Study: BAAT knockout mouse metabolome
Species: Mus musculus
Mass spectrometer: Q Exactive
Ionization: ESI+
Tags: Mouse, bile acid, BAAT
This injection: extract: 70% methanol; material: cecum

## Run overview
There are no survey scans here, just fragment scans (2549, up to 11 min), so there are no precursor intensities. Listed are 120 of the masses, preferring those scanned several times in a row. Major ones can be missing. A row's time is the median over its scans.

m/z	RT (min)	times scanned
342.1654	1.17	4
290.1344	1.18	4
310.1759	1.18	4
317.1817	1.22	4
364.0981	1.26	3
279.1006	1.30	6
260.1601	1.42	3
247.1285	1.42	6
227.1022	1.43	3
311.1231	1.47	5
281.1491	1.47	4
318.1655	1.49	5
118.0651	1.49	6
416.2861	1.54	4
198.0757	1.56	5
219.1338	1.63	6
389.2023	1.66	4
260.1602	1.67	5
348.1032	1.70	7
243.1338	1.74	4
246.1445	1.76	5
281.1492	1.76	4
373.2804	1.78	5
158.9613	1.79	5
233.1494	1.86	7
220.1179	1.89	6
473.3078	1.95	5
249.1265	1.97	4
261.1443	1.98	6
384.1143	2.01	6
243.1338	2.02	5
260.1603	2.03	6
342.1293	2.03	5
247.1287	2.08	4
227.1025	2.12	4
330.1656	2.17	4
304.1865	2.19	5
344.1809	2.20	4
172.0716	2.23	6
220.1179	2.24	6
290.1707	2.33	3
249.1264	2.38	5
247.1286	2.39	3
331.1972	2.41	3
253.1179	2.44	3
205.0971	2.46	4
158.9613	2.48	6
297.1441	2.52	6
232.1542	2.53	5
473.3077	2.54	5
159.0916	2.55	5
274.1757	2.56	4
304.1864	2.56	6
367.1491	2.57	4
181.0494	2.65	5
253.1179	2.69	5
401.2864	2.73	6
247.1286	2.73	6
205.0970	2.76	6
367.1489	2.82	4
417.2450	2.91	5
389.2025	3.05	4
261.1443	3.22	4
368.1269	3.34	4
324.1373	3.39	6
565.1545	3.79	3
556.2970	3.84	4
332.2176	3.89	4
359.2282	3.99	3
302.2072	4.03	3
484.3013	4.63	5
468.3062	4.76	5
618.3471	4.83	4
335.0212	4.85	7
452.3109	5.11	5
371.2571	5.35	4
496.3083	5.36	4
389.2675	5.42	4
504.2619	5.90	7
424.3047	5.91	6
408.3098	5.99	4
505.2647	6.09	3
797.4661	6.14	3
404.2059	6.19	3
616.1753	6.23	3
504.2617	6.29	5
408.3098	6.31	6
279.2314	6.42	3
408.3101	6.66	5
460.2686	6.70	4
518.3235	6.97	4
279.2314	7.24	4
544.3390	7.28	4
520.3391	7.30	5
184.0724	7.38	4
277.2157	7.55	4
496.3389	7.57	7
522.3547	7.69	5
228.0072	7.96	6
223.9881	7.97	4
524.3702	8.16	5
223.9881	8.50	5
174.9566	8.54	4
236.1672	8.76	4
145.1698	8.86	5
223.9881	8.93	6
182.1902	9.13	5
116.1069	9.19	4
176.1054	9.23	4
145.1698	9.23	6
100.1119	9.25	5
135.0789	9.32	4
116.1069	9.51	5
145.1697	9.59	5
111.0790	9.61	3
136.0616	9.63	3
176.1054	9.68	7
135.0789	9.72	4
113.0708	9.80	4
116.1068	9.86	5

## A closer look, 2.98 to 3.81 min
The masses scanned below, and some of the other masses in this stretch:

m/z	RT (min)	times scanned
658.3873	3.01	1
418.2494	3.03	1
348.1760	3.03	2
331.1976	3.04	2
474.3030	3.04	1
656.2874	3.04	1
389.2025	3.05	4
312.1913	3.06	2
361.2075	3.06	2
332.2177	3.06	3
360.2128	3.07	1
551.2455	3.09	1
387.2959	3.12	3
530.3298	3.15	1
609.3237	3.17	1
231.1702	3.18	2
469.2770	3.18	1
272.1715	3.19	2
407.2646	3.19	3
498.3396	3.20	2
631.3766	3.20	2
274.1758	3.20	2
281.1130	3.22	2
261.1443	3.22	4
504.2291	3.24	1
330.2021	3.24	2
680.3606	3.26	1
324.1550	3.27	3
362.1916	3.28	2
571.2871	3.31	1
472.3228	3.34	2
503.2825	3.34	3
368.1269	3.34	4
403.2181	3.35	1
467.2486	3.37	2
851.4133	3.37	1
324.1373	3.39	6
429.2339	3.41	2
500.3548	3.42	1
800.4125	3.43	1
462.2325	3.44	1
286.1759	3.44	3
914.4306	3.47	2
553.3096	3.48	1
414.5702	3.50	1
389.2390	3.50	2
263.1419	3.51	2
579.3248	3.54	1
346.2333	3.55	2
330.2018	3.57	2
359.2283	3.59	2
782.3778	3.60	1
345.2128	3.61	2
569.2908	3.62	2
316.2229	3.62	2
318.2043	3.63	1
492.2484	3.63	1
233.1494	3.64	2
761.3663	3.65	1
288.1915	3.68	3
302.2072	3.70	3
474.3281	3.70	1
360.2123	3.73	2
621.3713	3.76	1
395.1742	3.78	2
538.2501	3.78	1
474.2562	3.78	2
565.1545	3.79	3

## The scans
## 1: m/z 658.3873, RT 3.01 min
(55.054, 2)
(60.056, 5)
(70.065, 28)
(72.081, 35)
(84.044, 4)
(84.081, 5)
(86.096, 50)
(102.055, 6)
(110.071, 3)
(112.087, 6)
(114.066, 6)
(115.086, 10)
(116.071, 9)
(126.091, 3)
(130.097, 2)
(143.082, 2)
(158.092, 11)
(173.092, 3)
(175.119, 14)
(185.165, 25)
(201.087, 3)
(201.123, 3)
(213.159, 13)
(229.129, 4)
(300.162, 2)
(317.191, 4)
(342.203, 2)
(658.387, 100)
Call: Ion formula C28H52N9O9+; adduct and structure open. Confidence 0.95.
Peak formulas, by exact mass:
658.387 C28H52N9O9+ precursor
300.162 C7H22N7O6+
229.129 C9H17N4O3+
213.159 C11H21N2O2+
201.123 C9H17N2O3+
201.087 C8H13N2O4+
185.165 C10H21N2O+
175.119 C6H15N4O2+
173.092 C7H13N2O3+
158.092 C6H12N3O2+
143.082 C6H11N2O2+
130.097 C5H12N3O+
126.091 C7H12NO+
116.071 C5H10NO2+
115.086 C5H11N2O+
114.066 C4H8N3O+
112.087 C5H10N3+
110.071 C5H8N3+
102.055 C4H8NO2+
86.096 C5H12N+
84.081 C5H10N+
84.044 C4H6NO+
72.081 C4H10N+
70.065 C4H8N+
55.054 C4H7+

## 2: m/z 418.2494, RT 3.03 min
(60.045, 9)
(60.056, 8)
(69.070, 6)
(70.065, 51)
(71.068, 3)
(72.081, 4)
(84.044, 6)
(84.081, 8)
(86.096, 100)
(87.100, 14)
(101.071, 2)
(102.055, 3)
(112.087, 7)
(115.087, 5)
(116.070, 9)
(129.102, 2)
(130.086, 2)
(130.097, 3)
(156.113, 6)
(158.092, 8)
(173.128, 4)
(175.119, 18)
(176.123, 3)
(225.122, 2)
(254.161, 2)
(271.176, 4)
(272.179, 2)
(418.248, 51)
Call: By mass alone: 158.092 C6H12N3O2+, 156.113 C7H14N3O+, 116.070 C5H10NO2+, 112.087 C5H10N3+, 86.096 C5H12N+, 84.081 C5H10N+, 84.044 C4H6NO+, 70.065 C4H8N+, 69.070 C5H9+, 60.045 C2H6NO+. Possible markers: 86.096 (leucine or isoleucine immonium), 70.065 (proline immonium). No confident formula. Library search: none.

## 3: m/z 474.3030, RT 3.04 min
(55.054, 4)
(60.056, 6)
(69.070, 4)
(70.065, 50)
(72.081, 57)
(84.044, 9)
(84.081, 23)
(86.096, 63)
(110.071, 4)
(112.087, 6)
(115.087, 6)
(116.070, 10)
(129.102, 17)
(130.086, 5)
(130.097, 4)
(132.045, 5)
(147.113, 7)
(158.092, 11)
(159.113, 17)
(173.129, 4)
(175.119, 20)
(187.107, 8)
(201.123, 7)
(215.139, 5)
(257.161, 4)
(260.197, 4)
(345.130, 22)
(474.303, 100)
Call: By mass alone: 173.129 C8H17N2O2+, 159.113 C7H15N2O2+, 158.092 C6H12N3O2+, 147.113 C6H15N2O2+, 130.097 C5H12N3O+, 130.086 C6H12NO2+, 129.102 C6H13N2O+, 116.070 C5H10NO2+, 115.087 C5H11N2O+, 112.087 C5H10N3+, 110.071 C5H8N3+, 86.096 C5H12N+, 84.081 C5H10N+, 84.044 C4H6NO+, 72.081 C4H10N+, 70.065 C4H8N+, 69.070 C5H9+, 55.054 C4H7+. Possible markers: 86.096 (leucine or isoleucine immonium), 84.081 (lysine or pipecolate immonium), 70.065 (proline immonium). No confident formula. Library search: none.

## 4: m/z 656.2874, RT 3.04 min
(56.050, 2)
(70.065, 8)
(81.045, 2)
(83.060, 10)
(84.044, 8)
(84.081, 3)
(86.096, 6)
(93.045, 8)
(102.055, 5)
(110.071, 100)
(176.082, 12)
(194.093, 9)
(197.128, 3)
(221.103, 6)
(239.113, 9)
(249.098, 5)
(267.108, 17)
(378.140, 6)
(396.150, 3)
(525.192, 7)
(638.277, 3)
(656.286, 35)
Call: C27H42N7O12+; most likely C27H41N7O12 as [M+H]+. No structure assigned. Confidence 0.92.
Peak formulas, by exact mass:
656.286 C27H42N7O12+ precursor
525.192 C21H29N6O10+
249.098 C11H13N4O3+
239.113 C10H15N4O3+
194.093 C9H12N3O2+
176.082 C9H10N3O+
110.071 C5H8N3+
102.055 C4H8NO2+
93.045 C5H5N2+
86.096 C5H12N+
84.044 C4H6NO+
83.060 C4H7N2+
70.065 C4H8N+
Ranked candidates for C27H41N7O12 [M+H]+:
0.05 CC(C)CC(NC(=O)C(CCC(=O)O)NC(=O)C(CCC(=O)O)NC(=O)C(CCC(=O)O)NC(=O)C(N)Cc1cnc[nH]1)C(=O)O (in silico)
0.05 CCC(C)C(NC(=O)C(CCC(=O)O)NC(=O)C(CCC(=O)O)NC(=O)C(CCC(=O)O)NC(=O)C(N)Cc1cnc[nH]1)C(=O)O (in silico)
0.90 something else

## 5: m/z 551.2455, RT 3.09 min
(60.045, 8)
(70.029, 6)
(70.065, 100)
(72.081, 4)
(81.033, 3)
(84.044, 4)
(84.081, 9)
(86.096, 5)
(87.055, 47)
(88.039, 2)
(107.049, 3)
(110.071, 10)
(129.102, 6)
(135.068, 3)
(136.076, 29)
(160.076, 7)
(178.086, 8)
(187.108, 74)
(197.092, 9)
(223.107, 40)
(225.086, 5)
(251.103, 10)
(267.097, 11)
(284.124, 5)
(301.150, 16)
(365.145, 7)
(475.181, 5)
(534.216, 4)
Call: C24H35N6O9+; most likely C24H34N6O9 as [M+H]+. No structure assigned. Confidence 0.99.
Peak formulas, by exact mass:
475.181 C22H27N4O8+ loss of C2H8N2O
365.145 C16H21N4O6+
284.124 C12H18N3O5+
267.097 C12H15N2O5+
251.103 C12H15N2O4+
225.086 C10H13N2O4+
223.107 C11H15N2O3+
197.092 C9H13N2O3+
187.108 C8H15N2O3+
178.086 C10H12NO2+
160.076 C10H10NO+
136.076 C8H10NO+
129.102 C6H13N2O+
110.071 C5H8N3+
87.055 C3H7N2O+
86.096 C5H12N+
84.081 C5H10N+
70.065 C4H8N+
70.029 C3H4NO+
60.045 C2H6NO+
Ranked candidates for C24H34N6O9 [M+H]+:
0.21 CC(NC(=O)C1CCCN1C(=O)C(CC(N)=O)NC(=O)C(Cc1ccc(O)cc1)NC(=O)C(N)CO)C(=O)O (in silico)
0.79 something else

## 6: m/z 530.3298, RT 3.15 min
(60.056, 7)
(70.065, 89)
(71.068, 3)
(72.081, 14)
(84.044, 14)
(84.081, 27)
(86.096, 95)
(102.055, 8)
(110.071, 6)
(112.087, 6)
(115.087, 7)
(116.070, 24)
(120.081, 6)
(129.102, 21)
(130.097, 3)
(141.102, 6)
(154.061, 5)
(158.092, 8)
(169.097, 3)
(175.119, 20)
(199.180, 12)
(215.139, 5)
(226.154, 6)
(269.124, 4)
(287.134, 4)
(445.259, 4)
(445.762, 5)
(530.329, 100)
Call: C23H44N7O7+; most likely C23H43N7O7 as [M+H]+. No structure assigned. Confidence 0.97.
Peak formulas, by exact mass:
530.329 C23H44N7O7+ precursor
287.134 C11H19N4O5+
269.124 C11H17N4O4+
226.154 C11H20N3O2+
215.139 C10H19N2O3+
199.180 C11H23N2O+
175.119 C6H15N4O2+
158.092 C6H12N3O2+
154.061 C6H8N3O2+
141.102 C7H13N2O+
129.102 C6H13N2O+
120.081 C8H10N+
116.070 C5H10NO2+
115.087 C5H11N2O+
112.087 C5H10N3+
110.071 C5H8N3+
102.055 C4H8NO2+
86.096 C5H12N+
84.081 C5H10N+
84.044 C4H6NO+
72.081 C4H10N+
70.065 C4H8N+

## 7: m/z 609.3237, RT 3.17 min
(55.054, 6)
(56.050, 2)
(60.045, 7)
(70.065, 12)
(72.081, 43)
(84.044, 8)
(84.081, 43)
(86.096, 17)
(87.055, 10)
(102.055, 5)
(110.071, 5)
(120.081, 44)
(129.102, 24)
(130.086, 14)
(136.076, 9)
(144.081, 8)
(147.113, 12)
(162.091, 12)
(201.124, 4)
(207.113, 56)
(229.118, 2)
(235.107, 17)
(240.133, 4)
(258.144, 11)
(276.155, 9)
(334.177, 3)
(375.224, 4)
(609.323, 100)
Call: C28H45N6O9+; most likely C28H44N6O9 as [M+H]+. No structure assigned. Confidence 0.95. Class: Polypeptides.
Peak formulas, by exact mass:
609.323 C28H45N6O9+ precursor
375.224 C16H31N4O6+
334.177 C17H24N3O4+
276.155 C11H22N3O5+
258.144 C11H20N3O4+
240.133 C11H18N3O3+
235.107 C12H15N2O3+
229.118 C10H17N2O4+
207.113 C11H15N2O2+
201.124 C9H17N2O3+
162.091 C10H12NO+
147.113 C6H15N2O2+
144.081 C10H10N+
136.076 C8H10NO+
130.086 C6H12NO2+
129.102 C6H13N2O+
120.081 C8H10N+
110.071 C5H8N3+
102.055 C4H8NO2+
87.055 C3H7N2O+
86.096 C5H12N+
84.081 C5H10N+
84.044 C4H6NO+
72.081 C4H10N+
70.065 C4H8N+
60.045 C2H6NO+
56.050 C3H6N+
55.054 C4H7+
Ranked candidates for C28H44N6O9 [M+H]+:
0.20 CC(C)C(NC(=O)C(Cc1ccccc1)NC(=O)C(N)CO)C(=O)NC(CCC(=O)O)C(=O)NC(CCCCN)C(=O)O (in silico)
0.80 something else

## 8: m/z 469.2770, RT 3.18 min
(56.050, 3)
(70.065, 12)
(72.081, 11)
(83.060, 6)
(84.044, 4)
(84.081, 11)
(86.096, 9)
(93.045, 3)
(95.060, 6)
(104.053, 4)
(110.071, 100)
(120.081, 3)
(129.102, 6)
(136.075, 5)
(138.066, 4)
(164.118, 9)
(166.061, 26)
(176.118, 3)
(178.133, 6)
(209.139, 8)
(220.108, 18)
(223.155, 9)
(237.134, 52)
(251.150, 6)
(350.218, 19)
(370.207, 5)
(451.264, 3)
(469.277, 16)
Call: C21H37N6O6+; most likely C21H36N6O6 as [M+H]+. No structure assigned. Confidence 0.99. Class: Polypeptides.
Peak formulas, by exact mass:
469.277 C21H37N6O6+ precursor
370.207 C16H28N5O5+ loss of C5H9NO
350.218 C17H28N5O3+
251.150 C12H19N4O2+
237.134 C11H17N4O2+
223.155 C11H19N4O+
220.108 C11H14N3O2+
209.139 C10H17N4O+
178.133 C10H16N3+
166.061 C7H8N3O2+
164.118 C9H14N3+
136.075 C8H10NO+
129.102 C6H13N2O+
110.071 C5H8N3+
95.060 C5H7N2+
86.096 C5H12N+
84.081 C5H10N+
84.044 C4H6NO+
83.060 C4H7N2+
72.081 C4H10N+
70.065 C4H8N+
Ranked candidates for C21H36N6O6 [M+H]+:
0.15 CCC(C)C(NC(=O)C(Cc1cnc[nH]1)NC(=O)C(N)C(C)C)C(=O)NC(C(=O)O)C(C)O (in silico)
0.05 CC(C)CC(NC(=O)C(Cc1cnc[nH]1)NC(=O)C(N)C(C)C)C(=O)NC(C(=O)O)C(C)O (in silico)
0.80 something else

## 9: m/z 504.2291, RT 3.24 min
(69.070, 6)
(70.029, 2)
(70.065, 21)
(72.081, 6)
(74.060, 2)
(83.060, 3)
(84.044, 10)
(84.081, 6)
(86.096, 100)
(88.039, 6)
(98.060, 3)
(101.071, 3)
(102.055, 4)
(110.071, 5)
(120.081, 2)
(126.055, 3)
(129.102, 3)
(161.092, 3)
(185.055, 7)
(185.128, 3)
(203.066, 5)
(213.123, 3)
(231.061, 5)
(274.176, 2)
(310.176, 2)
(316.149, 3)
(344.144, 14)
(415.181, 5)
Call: C20H34N5O10+; most likely C20H33N5O10 as [M+H]+. No structure assigned. Confidence 0.93.
Peak formulas, by exact mass:
415.181 C17H27N4O8+ loss of C3H7NO2
344.144 C14H22N3O7+
231.061 C8H11N2O6+
203.066 C7H11N2O5+
185.055 C7H9N2O4+
110.071 C5H8N3+
102.055 C4H8NO2+
88.039 C3H6NO2+
86.096 C5H12N+
84.081 C5H10N+
84.044 C4H6NO+
72.081 C4H10N+
70.065 C4H8N+
69.070 C5H9+

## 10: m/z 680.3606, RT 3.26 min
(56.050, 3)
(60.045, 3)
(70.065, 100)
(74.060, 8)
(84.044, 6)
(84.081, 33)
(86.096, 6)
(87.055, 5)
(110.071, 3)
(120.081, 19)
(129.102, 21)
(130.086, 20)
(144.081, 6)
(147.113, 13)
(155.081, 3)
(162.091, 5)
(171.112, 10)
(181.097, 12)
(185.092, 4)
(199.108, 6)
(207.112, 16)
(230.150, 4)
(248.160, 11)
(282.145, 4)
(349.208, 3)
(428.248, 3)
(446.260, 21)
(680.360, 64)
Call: C31H50N7O10+; most likely C31H49N7O10 as [M+H]+. No structure assigned. Confidence 0.97.
Peak formulas, by exact mass:
680.360 C31H50N7O10+ precursor
446.260 C19H36N5O7+
282.145 C13H20N3O4+
248.160 C10H22N3O4+
230.150 C10H20N3O3+
207.112 C11H15N2O2+
199.108 C9H15N2O3+
185.092 C8H13N2O3+
181.097 C9H13N2O2+
171.112 C8H15N2O2+
162.091 C10H12NO+
147.113 C6H15N2O2+
144.081 C10H10N+
130.086 C6H12NO2+
129.102 C6H13N2O+
120.081 C8H10N+
87.055 C3H7N2O+
86.096 C5H12N+
84.081 C5H10N+
84.044 C4H6NO+
74.060 C3H8NO+
70.065 C4H8N+
Ranked candidates for C31H49N7O10 [M+H]+:
0.19 CC(O)C(NC(=O)C(NC(=O)C1CCCN1C(=O)C(Cc1ccccc1)NC(=O)C(N)CO)C(C)O)C(=O)NC(CCCCN)C(=O)O (in silico)
0.81 something else

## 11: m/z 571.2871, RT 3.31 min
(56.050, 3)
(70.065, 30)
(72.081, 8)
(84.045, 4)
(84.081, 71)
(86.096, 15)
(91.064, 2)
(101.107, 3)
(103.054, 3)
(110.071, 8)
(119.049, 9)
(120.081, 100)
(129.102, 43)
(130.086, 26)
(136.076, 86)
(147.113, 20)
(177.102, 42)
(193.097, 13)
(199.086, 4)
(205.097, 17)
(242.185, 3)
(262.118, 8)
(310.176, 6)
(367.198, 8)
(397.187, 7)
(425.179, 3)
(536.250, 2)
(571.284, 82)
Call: C28H39N6O7+; most likely C28H38N6O7 as [M+H]+. No structure assigned. Confidence 0.99.
Peak formulas, by exact mass:
571.284 C28H39N6O7+ precursor
397.187 C21H25N4O4+
367.198 C17H27N4O5+
310.176 C15H24N3O4+
262.118 C13H16N3O3+
205.097 C11H13N2O2+
193.097 C10H13N2O2+
177.102 C10H13N2O+
147.113 C6H15N2O2+
136.076 C8H10NO+
130.086 C6H12NO2+
129.102 C6H13N2O+
120.081 C8H10N+
119.049 C8H7O+
110.071 C5H8N3+
86.096 C5H12N+
84.081 C5H10N+
84.045 C4H6NO+
72.081 C4H10N+
70.065 C4H8N+
Ranked candidates for C28H38N6O7 [M+H]+:
0.22 NCCCCC(NC(=O)C(Cc1ccc(O)cc1)NC(=O)CNC(=O)C(Cc1ccccc1)NC(=O)CN)C(=O)O (in silico)
0.03 NCCCCC(NC(=O)C(Cc1ccccc1)NC(=O)CNC(=O)CNC(=O)C(N)Cc1ccc(O)cc1)C(=O)O
0.75 something else

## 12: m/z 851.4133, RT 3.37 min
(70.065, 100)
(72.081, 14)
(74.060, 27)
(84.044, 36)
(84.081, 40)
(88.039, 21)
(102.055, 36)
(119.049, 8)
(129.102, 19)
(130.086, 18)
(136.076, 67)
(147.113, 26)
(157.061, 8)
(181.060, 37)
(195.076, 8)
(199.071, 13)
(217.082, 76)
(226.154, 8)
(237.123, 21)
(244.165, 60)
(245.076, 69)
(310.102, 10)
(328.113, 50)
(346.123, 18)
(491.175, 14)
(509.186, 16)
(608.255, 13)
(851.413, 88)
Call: C38H59N8O14+; most likely C38H58N8O14 as [M+H]+. No structure assigned. Confidence 0.94. Class: Polypeptides.
Peak formulas, by exact mass:
851.413 C38H59N8O14+ precursor
608.255 C27H38N5O11+
328.113 C13H18N3O7+
310.102 C13H16N3O6+
245.076 C9H13N2O6+
244.165 C11H22N3O3+
237.123 C12H17N2O3+
217.082 C8H13N2O5+
199.071 C8H11N2O4+
195.076 C9H11N2O3+
181.060 C8H9N2O3+
157.061 C6H9N2O3+
147.113 C6H15N2O2+
136.076 C8H10NO+
130.086 C6H12NO2+
129.102 C6H13N2O+
119.049 C8H7O+
102.055 C4H8NO2+
88.039 C3H6NO2+
84.081 C5H10N+
84.044 C4H6NO+
74.060 C3H8NO+
72.081 C4H10N+
70.065 C4H8N+
Ranked candidates for C38H58N8O14 [M+H]+:
0.15 CC(C)C(NC(=O)C(Cc1ccc(O)cc1)NC(=O)C(NC(=O)C(CCC(=O)O)NC(=O)C(N)CC(=O)O)C(C)O)C(=O)N1CCCC1C(=O)NC(CCCCN)C(=O)O (in silico)
0.85 something else

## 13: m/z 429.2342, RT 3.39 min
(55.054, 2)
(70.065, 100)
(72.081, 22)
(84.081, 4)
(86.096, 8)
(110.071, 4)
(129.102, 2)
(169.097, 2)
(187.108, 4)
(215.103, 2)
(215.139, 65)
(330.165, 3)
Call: C19H33N4O7+; most likely C19H32N4O7 as [M+H]+. No structure assigned. Confidence 0.99.
Peak formulas, by exact mass:
215.139 C10H19N2O3+
187.108 C8H15N2O3+
86.096 C5H12N+
84.081 C5H10N+
72.081 C4H10N+
70.065 C4H8N+
Ranked candidates for C19H32N4O7 [M+H]+:
0.22 CC(C)C(N)C(=O)NC(CC(=O)O)C(=O)N1CCCC1C(=O)NC(C(=O)O)C(C)C (in silico)
0.78 something else

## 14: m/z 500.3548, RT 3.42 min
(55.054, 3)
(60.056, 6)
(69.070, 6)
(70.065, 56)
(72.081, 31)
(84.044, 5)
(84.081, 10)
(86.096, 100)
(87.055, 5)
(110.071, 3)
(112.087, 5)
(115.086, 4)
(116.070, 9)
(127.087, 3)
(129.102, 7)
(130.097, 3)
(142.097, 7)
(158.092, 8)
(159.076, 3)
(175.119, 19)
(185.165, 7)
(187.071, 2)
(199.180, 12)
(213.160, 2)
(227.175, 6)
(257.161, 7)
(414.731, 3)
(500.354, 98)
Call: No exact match. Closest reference: leucylisoleucylarginine, CCC(C)C(NC(=O)C(N)CC(C)C)C(=O)NC(CCCN=C(N)N)C(=O)O ([M+H]+ 401.2871), shifted by +99.0684 (+C5H9NO). Formula C23H45N7O5, [M+H]+. The scaffold is a hypothesis.
Peak formulas, by exact mass:
500.354 C23H46N7O5+ precursor
257.161 C11H21N4O3+
227.175 C12H23N2O2+
199.180 C11H23N2O+
185.165 C10H21N2O+
175.119 C6H15N4O2+
158.092 C6H12N3O2+
130.097 C5H12N3O+
129.102 C6H13N2O+
116.070 C5H10NO2+
115.086 C5H11N2O+
112.087 C5H10N3+
110.071 C5H8N3+
86.096 C5H12N+
84.081 C5H10N+
84.044 C4H6NO+
72.081 C4H10N+
70.065 C4H8N+
69.070 C5H9+

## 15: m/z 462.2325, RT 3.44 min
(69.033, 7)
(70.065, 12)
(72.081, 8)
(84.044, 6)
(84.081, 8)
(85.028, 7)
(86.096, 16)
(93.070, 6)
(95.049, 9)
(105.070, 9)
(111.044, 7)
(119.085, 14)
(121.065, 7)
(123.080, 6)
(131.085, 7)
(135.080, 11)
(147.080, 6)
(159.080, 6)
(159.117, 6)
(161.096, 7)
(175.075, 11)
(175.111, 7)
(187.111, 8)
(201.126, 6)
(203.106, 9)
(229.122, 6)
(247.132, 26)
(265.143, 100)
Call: Ion formula C21H36NO10+; adduct and structure open. Confidence 0.92.
Peak formulas, by exact mass:
265.143 C15H21O4+
247.132 C15H19O3+
229.122 C15H17O2+
203.106 C13H15O2+
201.126 C14H17O+
187.111 C13H15O+
175.111 C12H15O+
175.075 C11H11O2+
161.096 C11H13O+
159.117 C12H15+
159.080 C11H11O+
147.080 C10H11O+
135.080 C9H11O+
131.085 C10H11+
123.080 C8H11O+
121.065 C8H9O+
119.085 C9H11+
111.044 C6H7O2+
105.070 C8H9+
95.049 C6H7O+
93.070 C7H9+
85.028 C4H5O2+
69.033 C4H5O+

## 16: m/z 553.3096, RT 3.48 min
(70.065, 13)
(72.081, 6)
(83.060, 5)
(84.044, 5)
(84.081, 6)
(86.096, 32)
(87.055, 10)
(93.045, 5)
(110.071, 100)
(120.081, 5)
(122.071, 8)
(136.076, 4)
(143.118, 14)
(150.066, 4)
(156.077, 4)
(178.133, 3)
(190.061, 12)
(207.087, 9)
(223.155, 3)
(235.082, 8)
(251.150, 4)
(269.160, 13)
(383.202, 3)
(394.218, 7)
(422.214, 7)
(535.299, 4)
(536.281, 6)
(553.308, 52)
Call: C24H41N8O7+; most likely C24H40N8O7 as [M+H]+. No structure assigned. Confidence 0.97. Class: Polypeptides.
Peak formulas, by exact mass:
553.308 C24H41N8O7+ precursor
536.281 C24H38N7O7+ loss of NH3
422.214 C18H28N7O5+
269.160 C12H21N4O3+
235.082 C10H11N4O3+
207.087 C9H11N4O2+
190.061 C9H8N3O2+
143.118 C7H15N2O+
122.071 C6H8N3+
120.081 C8H10N+
110.071 C5H8N3+
93.045 C5H5N2+
87.055 C3H7N2O+
86.096 C5H12N+
84.081 C5H10N+
84.044 C4H6NO+
83.060 C4H7N2+
72.081 C4H10N+
70.065 C4H8N+

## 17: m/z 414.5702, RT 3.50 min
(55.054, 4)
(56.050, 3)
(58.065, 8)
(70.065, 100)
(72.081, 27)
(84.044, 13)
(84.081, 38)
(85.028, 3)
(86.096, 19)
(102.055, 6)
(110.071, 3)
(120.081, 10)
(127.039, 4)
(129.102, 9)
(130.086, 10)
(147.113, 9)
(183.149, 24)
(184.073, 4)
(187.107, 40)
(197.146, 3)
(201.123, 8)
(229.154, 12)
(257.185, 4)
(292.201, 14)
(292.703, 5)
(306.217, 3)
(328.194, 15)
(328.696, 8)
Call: By mass alone: 147.113 C6H15N2O2+, 130.086 C6H12NO2+, 129.102 C6H13N2O+, 120.081 C8H10N+, 102.055 C4H8NO2+, 86.096 C5H12N+, 84.081 C5H10N+, 84.044 C4H6NO+, 72.081 C4H10N+, 70.065 C4H8N+, 58.065 C3H8N+. Possible markers: 84.081 (lysine or pipecolate immonium), 70.065 (proline immonium). No confident formula. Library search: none.

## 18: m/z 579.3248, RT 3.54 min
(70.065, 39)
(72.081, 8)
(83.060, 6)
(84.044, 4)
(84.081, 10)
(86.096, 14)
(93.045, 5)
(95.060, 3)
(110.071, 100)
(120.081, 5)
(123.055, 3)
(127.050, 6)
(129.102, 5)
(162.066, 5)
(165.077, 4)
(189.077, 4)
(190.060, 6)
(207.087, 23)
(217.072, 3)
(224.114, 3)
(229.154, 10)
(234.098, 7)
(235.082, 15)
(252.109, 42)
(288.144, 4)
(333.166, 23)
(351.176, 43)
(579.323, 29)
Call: C26H43N8O7+; most likely C26H42N8O7 as [M+H]+. No structure assigned. Confidence 0.98.
Peak formulas, by exact mass:
579.323 C26H43N8O7+ precursor
351.176 C15H23N6O4+
252.109 C10H14N5O3+
235.082 C10H11N4O3+
234.098 C10H12N5O2+
229.154 C11H21N2O3+
207.087 C9H11N4O2+
190.060 C9H8N3O2+
165.077 C7H9N4O+
162.066 C8H8N3O+
129.102 C6H13N2O+
127.050 C5H7N2O2+
120.081 C8H10N+
110.071 C5H8N3+
93.045 C5H5N2+
86.096 C5H12N+
84.081 C5H10N+
83.060 C4H7N2+
72.081 C4H10N+
70.065 C4H8N+

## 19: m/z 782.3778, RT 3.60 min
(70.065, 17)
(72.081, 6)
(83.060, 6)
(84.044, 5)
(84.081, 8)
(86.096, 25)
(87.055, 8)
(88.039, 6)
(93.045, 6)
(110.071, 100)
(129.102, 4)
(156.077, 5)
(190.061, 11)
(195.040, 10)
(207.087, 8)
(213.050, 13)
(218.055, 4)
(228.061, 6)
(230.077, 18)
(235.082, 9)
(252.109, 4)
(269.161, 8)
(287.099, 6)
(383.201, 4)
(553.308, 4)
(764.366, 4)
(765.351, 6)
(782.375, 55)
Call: C32H52N11O12+; most likely C32H51N11O12 as [M+H]+. No structure assigned. Confidence 0.85.
Peak formulas, by exact mass:
782.375 C32H52N11O12+ precursor
765.351 C32H49N10O12+ loss of NH3
269.161 C12H21N4O3+
230.077 C8H12N3O5+
228.061 C8H10N3O5+
213.050 C8H9N2O5+
207.087 C9H11N4O2+
195.040 C8H7N2O4+
190.061 C9H8N3O2+
156.077 C6H10N3O2+
129.102 C6H13N2O+
110.071 C5H8N3+
93.045 C5H5N2+
88.039 C3H6NO2+
87.055 C3H7N2O+
86.096 C5H12N+
84.081 C5H10N+
84.044 C4H6NO+
83.060 C4H7N2+
72.081 C4H10N+
70.065 C4H8N+

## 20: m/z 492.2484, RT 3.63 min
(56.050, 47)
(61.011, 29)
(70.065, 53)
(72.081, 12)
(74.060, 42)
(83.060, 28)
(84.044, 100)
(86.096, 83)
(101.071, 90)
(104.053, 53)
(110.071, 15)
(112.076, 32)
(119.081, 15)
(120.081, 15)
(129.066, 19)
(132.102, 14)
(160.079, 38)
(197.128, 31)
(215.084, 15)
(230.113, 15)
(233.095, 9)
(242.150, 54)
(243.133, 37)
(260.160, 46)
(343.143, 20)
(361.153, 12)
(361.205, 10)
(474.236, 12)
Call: C20H38N5O7S+; most likely C20H37N5O7S as [M+H]+. No structure assigned. Confidence 0.99.
Peak formulas, by exact mass:
474.236 C20H36N5O6S+ loss of H2O
361.153 C14H25N4O5S+
343.143 C14H23N4O4S+
260.160 C11H22N3O4+
243.133 C11H19N2O4+
242.150 C11H20N3O3+
230.113 C9H16N3O4+
197.128 C10H17N2O2+
160.079 C7H14NOS+
132.102 C6H14NO2+
129.066 C5H9N2O2+
120.081 C8H10N+
119.081 C4H11N2O2+
112.076 C6H10NO+
110.071 C5H8N3+
104.053 C4H10NS+
101.071 C4H9N2O+
86.096 C5H12N+
84.044 C4H6NO+
83.060 C4H7N2+
74.060 C3H8NO+
72.081 C4H10N+
70.065 C4H8N+
61.011 C2H5S+
56.050 C3H6N+

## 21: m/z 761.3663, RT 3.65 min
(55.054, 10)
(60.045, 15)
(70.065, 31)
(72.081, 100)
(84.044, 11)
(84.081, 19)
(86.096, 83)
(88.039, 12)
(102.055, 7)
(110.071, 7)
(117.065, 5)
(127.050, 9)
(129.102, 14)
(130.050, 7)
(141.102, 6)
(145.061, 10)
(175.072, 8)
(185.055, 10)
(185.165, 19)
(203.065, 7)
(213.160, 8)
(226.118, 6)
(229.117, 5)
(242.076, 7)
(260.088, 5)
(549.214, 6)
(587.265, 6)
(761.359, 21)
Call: C31H53N8O14+; most likely C31H52N8O14 as [M+H]+. No structure assigned. Confidence 0.91.
Peak formulas, by exact mass:
761.359 C31H53N8O14+ precursor
587.265 C24H39N6O11+
549.214 C20H33N6O12+
242.076 C9H12N3O5+
229.117 C10H17N2O4+
226.118 C10H16N3O3+
213.160 C11H21N2O2+
203.065 C7H11N2O5+
185.165 C10H21N2O+
185.055 C7H9N2O4+
145.061 C5H9N2O3+
141.102 C7H13N2O+
130.050 C5H8NO3+
129.102 C6H13N2O+
127.050 C5H7N2O2+
117.065 C4H9N2O2+
110.071 C5H8N3+
102.055 C4H8NO2+
88.039 C3H6NO2+
86.096 C5H12N+
84.081 C5H10N+
84.044 C4H6NO+
72.081 C4H10N+
70.065 C4H8N+
60.045 C2H6NO+
55.054 C4H7+

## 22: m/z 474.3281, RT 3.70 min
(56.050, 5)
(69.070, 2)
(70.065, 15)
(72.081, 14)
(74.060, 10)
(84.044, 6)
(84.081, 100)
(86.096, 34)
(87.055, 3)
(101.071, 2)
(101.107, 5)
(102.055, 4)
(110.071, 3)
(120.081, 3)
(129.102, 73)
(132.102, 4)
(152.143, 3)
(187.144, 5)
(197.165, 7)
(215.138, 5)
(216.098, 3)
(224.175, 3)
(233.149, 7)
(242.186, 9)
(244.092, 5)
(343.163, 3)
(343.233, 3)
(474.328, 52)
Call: C22H44N5O6+; most likely C22H43N5O6 as [M+H]+. No structure assigned. Confidence 0.98.
Peak formulas, by exact mass:
474.328 C22H44N5O6+ precursor
244.092 C9H14N3O5+
242.186 C12H24N3O2+
233.149 C10H21N2O4+
215.138 C10H19N2O3+
197.165 C11H21N2O+
187.144 C9H19N2O2+
132.102 C6H14NO2+
129.102 C6H13N2O+
102.055 C4H8NO2+
101.107 C5H13N2+
86.096 C5H12N+
84.081 C5H10N+
84.044 C4H6NO+
74.060 C3H8NO+
72.081 C4H10N+
70.065 C4H8N+
56.050 C3H6N+

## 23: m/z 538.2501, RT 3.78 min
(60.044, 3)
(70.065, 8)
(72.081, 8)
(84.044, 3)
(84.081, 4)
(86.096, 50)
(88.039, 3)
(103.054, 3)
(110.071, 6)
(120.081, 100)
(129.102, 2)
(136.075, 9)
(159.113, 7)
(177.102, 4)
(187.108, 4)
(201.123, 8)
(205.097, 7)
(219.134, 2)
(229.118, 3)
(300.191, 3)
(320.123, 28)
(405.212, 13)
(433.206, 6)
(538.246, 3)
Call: C24H36N5O9+; most likely C24H35N5O9 as [M+H]+. No structure assigned. Confidence 0.97.
Peak formulas, by exact mass:
538.246 C24H36N5O9+ precursor
433.206 C21H29N4O6+
320.123 C15H18N3O5+
205.097 C11H13N2O2+
201.123 C9H17N2O3+
187.108 C8H15N2O3+
177.102 C10H13N2O+
159.113 C7H15N2O2+
136.075 C8H10NO+
120.081 C8H10N+
110.071 C5H8N3+
86.096 C5H12N+
72.081 C4H10N+
70.065 C4H8N+

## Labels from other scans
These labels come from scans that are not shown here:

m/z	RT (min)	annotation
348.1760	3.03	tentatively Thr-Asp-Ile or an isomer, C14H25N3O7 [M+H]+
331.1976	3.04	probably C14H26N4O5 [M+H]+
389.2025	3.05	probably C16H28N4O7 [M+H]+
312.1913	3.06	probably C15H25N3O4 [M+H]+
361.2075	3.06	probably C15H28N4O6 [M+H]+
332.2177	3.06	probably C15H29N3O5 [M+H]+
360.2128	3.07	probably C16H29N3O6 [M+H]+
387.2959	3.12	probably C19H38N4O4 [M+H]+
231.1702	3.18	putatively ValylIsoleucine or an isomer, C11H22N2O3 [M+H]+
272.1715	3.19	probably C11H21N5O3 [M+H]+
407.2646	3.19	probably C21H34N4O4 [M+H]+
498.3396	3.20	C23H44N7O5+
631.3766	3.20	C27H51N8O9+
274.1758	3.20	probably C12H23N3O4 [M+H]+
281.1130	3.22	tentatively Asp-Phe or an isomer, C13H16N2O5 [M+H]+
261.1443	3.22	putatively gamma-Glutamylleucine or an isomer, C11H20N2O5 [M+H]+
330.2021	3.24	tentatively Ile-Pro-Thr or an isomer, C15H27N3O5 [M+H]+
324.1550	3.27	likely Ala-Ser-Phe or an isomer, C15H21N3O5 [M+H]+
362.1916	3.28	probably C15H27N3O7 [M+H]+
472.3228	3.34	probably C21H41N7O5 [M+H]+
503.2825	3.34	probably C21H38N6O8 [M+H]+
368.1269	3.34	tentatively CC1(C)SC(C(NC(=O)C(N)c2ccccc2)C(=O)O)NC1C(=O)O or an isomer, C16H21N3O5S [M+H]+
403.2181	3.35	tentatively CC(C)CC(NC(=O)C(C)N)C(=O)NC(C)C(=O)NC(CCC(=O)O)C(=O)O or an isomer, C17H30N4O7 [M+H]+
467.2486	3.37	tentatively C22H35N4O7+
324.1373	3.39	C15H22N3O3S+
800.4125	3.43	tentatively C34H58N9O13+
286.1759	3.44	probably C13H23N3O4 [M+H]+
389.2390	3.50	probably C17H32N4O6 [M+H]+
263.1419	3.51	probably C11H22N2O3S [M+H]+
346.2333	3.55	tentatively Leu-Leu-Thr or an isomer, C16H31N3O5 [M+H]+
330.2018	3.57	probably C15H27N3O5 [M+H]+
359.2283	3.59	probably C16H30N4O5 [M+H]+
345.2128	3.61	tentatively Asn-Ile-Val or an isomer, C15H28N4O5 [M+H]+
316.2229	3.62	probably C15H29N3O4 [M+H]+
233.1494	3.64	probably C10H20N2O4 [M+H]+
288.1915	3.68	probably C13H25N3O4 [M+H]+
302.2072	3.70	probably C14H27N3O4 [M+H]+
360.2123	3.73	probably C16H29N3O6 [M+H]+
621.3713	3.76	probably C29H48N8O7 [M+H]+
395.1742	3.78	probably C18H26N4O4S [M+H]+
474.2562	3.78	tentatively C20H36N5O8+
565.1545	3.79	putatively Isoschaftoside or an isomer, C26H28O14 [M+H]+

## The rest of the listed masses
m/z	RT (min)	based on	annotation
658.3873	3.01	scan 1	C28H52N9O9+
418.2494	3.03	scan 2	unknown
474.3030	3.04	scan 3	unknown
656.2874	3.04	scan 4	probably C27H41N7O12 [M+H]+
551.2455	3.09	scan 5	probably C24H34N6O9 [M+H]+
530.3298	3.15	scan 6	probably C23H43N7O7 [M+H]+
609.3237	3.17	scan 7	probably C28H44N6O9 [M+H]+
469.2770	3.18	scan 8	probably C21H36N6O6 [M+H]+
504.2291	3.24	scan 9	probably C20H33N5O10 [M+H]+
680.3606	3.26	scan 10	probably C31H49N7O10 [M+H]+
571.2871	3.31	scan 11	probably C28H38N6O7 [M+H]+
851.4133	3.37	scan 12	probably C38H58N8O14 [M+H]+
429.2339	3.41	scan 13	probably C19H32N4O7 [M+H]+
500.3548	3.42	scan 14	probably C23H45N7O5 [M+H]+
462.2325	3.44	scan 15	C21H36NO10+
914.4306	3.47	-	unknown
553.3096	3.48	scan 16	probably C24H40N8O7 [M+H]+
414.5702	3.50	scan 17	unknown
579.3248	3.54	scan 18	probably C26H42N8O7 [M+H]+
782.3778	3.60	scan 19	probably C32H51N11O12 [M+H]+
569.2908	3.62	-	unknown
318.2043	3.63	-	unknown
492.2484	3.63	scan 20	probably C20H37N5O7S [M+H]+
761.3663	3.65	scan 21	probably C31H52N8O14 [M+H]+
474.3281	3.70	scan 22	probably C22H43N5O6 [M+H]+
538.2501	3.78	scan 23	probably C24H35N5O9 [M+H]+